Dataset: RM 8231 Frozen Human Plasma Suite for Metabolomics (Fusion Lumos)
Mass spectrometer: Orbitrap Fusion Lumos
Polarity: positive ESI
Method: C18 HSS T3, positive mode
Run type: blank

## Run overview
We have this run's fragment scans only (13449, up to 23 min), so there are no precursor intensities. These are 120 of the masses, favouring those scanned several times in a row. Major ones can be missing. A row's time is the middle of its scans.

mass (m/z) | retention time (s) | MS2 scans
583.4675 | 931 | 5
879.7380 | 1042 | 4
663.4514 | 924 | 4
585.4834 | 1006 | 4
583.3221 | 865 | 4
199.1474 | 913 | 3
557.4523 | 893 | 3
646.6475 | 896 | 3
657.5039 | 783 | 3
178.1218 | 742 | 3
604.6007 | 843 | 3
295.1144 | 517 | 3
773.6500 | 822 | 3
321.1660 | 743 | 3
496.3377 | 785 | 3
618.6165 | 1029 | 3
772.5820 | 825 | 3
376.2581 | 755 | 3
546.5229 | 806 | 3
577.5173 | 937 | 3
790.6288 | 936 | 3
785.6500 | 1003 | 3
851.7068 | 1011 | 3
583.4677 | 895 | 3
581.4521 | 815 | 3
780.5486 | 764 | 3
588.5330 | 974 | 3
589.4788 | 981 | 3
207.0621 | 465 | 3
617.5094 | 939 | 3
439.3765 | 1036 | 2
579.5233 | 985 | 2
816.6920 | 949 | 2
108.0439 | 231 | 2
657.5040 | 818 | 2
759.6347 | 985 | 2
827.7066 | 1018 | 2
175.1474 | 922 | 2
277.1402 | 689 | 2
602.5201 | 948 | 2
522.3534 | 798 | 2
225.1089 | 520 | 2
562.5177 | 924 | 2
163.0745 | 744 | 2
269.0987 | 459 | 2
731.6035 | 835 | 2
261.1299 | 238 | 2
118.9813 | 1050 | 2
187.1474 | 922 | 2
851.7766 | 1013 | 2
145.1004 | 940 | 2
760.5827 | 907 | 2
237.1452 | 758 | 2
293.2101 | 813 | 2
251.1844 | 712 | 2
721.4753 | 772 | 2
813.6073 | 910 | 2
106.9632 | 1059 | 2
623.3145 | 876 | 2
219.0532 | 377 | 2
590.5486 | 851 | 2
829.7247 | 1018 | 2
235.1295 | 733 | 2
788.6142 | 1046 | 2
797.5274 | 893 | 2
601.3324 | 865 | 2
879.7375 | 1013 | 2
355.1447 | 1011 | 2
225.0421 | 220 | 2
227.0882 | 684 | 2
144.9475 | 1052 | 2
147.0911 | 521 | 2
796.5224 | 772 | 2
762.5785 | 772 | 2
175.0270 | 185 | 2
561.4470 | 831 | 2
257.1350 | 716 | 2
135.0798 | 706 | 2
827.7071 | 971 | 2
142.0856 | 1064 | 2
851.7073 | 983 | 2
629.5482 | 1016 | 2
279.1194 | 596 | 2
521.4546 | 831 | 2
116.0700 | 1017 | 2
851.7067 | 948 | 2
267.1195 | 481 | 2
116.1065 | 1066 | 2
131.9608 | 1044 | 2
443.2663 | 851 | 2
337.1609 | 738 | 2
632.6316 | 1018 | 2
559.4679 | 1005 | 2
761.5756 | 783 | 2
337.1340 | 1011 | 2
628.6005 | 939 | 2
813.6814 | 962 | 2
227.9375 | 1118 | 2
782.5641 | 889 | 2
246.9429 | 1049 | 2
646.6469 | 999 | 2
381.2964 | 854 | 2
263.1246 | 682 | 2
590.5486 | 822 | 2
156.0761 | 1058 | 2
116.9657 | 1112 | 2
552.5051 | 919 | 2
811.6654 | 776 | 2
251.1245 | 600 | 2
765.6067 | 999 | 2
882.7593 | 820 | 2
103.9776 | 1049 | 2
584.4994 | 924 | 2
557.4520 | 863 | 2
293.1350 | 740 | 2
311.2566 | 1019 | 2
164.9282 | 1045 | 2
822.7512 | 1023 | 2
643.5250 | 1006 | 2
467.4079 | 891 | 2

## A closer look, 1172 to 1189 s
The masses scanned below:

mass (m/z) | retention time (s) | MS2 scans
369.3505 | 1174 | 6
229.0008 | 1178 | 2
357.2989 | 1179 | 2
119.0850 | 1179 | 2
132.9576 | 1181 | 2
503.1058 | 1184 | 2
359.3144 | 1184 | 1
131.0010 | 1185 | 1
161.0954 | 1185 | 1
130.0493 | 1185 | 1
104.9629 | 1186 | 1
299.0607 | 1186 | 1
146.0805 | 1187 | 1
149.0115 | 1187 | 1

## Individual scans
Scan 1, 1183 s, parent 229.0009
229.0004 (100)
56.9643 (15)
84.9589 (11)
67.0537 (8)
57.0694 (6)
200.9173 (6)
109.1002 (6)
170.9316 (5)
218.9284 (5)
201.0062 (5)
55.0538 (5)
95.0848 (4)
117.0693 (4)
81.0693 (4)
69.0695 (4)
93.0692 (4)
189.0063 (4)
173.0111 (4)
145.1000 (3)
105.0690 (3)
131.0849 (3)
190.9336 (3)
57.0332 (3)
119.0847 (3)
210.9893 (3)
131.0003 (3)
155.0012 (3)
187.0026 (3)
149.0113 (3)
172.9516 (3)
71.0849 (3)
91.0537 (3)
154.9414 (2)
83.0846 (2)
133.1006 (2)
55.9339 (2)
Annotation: Likely inorganic or metal-containing ion. This scan alone may not settle the call.

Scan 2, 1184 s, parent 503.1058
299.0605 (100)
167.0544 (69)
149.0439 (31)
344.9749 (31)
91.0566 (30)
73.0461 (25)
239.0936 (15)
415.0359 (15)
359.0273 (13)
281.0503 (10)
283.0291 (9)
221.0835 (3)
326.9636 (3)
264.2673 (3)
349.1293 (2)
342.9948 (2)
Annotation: Likely siloxane background ion.

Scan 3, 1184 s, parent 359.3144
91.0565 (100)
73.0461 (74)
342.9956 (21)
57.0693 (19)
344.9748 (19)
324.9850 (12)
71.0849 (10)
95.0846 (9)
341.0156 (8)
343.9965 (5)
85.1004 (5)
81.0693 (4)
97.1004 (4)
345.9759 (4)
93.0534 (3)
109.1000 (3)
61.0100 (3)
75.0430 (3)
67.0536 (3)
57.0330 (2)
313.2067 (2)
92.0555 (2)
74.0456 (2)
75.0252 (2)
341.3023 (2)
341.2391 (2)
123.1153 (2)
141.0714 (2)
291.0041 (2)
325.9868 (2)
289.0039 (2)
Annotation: The ion is C21H43O4+. Some main peaks are unassigned, so the spectrum may be mixed.

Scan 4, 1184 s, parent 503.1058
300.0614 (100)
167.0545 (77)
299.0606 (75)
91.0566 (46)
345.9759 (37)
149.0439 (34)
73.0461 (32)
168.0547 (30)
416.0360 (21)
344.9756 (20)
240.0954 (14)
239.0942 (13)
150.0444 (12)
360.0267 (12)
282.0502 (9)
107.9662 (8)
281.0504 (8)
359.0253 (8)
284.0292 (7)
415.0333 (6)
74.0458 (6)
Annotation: Likely siloxane background ion.

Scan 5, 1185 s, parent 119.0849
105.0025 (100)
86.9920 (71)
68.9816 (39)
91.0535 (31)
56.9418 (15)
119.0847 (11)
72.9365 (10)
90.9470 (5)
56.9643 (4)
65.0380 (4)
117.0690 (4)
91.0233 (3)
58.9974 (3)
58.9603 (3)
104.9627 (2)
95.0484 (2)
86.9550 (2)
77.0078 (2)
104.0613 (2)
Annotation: The ion is C9H11+. Possibly formed in the source. Some main peaks are unassigned, so the spectrum may be mixed.

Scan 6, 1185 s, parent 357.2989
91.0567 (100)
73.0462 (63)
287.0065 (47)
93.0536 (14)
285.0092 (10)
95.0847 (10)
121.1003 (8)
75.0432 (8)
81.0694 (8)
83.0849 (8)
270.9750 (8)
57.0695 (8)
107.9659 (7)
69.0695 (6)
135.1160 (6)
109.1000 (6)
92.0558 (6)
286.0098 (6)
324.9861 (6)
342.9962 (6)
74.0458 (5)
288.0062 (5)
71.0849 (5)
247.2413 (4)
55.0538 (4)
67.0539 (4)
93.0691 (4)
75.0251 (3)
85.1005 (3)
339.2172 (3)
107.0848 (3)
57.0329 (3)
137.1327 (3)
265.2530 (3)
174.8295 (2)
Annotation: Best ion formula, uncertain: C21H41O4+. Some main peaks are unassigned, so the spectrum may be mixed.

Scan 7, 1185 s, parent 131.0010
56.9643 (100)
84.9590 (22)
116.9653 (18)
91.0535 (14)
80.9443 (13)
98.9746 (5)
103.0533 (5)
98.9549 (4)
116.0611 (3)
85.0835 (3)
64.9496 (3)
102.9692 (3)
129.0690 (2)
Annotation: Probably not a sample metabolite as such: calcium adduct ion, CaC3H7O3+.

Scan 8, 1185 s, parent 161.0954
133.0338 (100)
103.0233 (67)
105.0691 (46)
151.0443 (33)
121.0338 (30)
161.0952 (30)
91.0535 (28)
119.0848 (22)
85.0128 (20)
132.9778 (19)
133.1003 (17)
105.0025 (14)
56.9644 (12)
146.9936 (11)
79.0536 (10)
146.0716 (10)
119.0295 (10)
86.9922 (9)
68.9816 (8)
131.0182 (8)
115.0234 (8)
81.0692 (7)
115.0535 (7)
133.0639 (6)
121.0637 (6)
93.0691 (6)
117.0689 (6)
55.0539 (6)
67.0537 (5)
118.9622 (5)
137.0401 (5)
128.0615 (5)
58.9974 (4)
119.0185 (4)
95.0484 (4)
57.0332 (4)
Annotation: The ion is C11H13O+. This scan alone may not settle the call. Some main peaks are unassigned, so the spectrum may be mixed.

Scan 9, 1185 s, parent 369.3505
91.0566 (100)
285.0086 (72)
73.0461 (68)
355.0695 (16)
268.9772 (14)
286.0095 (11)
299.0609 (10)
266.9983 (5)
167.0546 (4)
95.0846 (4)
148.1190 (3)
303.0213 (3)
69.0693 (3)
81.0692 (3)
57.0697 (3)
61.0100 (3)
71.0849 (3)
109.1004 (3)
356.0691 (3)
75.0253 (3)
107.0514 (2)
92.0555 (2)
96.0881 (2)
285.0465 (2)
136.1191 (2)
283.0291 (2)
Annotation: Likely siloxane background ion.

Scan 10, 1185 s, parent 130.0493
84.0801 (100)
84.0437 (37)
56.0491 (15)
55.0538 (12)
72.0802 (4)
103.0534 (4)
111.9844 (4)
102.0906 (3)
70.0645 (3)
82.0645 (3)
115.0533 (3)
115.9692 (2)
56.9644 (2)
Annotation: C5H8NO3+; most likely C5H7NO3 as [M+H]+. No structure assigned. Some main peaks are unassigned, so the spectrum may be mixed.

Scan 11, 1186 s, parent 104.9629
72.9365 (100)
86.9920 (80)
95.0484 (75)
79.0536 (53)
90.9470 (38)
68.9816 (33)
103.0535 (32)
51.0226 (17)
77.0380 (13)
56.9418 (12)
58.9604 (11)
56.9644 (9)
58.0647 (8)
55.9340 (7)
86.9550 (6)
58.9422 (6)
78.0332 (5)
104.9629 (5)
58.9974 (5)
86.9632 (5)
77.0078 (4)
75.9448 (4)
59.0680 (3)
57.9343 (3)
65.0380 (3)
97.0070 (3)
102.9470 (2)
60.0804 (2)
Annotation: Mass differences fit CH4O to 72.9365. Formula: undetermined. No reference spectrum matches.

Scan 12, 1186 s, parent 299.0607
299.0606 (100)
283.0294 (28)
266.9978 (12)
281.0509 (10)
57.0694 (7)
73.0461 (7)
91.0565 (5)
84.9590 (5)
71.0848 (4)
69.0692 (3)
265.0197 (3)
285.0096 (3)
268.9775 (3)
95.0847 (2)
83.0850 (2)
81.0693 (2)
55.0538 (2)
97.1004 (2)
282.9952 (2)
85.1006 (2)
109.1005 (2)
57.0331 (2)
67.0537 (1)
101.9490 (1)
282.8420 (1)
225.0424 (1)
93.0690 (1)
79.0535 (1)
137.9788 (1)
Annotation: Fragments with one fitting formula: 97.1004 C7H13+, 95.0847 C7H11+, 85.1006 C6H13+, 83.0850 C6H11+, 81.0693 C6H9+, 71.0848 C5H11+, 69.0692 C5H9+, 57.0694 C4H9+, 57.0331 C3H5O+, 55.0538 C4H7+. Formula: undetermined. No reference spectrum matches.

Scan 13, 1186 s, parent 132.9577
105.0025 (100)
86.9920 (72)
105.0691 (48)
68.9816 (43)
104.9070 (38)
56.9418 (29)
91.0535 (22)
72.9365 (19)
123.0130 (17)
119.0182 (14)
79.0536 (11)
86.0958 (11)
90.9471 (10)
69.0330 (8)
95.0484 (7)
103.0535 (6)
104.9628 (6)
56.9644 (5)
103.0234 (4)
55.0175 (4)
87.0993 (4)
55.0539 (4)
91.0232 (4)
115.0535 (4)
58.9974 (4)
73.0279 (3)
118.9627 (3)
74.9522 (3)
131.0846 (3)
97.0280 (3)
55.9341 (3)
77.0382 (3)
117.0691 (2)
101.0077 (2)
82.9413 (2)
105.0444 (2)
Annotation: Mass differences fit C2H4O2 to 72.9365. Formula: undetermined. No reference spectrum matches.

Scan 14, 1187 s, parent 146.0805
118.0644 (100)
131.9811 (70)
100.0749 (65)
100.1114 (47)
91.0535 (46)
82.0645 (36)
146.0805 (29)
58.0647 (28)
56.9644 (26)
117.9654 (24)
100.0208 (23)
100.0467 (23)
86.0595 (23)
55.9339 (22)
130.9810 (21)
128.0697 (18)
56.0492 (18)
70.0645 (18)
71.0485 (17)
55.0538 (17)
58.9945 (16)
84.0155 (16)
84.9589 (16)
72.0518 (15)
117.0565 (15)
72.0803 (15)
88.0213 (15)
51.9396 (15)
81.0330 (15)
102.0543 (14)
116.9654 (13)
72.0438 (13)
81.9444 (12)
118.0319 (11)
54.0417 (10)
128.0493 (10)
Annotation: Best ion formula, uncertain: C6H12NO3+. Some main peaks are unassigned, so the spectrum may be mixed.

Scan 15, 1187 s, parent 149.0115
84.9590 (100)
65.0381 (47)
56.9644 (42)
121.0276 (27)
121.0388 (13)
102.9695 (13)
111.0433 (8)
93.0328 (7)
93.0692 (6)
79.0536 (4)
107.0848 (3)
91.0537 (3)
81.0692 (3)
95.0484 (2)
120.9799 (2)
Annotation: Mass differences fit C2H6O to 102.9695. Formula: undetermined. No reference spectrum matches.

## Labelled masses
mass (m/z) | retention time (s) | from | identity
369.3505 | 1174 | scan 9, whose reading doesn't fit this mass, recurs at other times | unknown (perhaps background, or a peak's tail)
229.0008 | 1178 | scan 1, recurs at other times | probably an inorganic or metal-containing ion (perhaps background, or a peak's tail)
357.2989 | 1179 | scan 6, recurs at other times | tentatively C21H41O4+ (the spectrum may be mixed) (perhaps background, or a peak's tail)
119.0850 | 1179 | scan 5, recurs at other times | probably C9H11+ (the spectrum may be mixed) (perhaps background, or a peak's tail)
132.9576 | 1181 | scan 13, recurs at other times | unknown (perhaps background, or a peak's tail)
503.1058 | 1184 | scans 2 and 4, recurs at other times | probably a siloxane background ion (perhaps background, or a peak's tail)
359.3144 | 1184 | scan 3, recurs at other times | probably C21H43O4+ (the spectrum may be mixed) (perhaps background, or a peak's tail)
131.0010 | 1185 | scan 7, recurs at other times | probably a calcium adduct ion (perhaps background, or a peak's tail)
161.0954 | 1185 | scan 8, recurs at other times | probably C11H13O+ (the spectrum may be mixed) (perhaps background, or a peak's tail)
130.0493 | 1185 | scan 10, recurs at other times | probably C5H7NO3 [M+H]+ (the spectrum may be mixed) (perhaps background, or a peak's tail)
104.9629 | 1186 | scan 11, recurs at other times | unknown (perhaps background, or a peak's tail)
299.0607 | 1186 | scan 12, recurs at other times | unknown (perhaps background, or a peak's tail)
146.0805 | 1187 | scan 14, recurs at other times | tentatively C6H12NO3+ (the spectrum may be mixed) (perhaps background, or a peak's tail)
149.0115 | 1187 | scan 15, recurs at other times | unknown (perhaps background, or a peak's tail)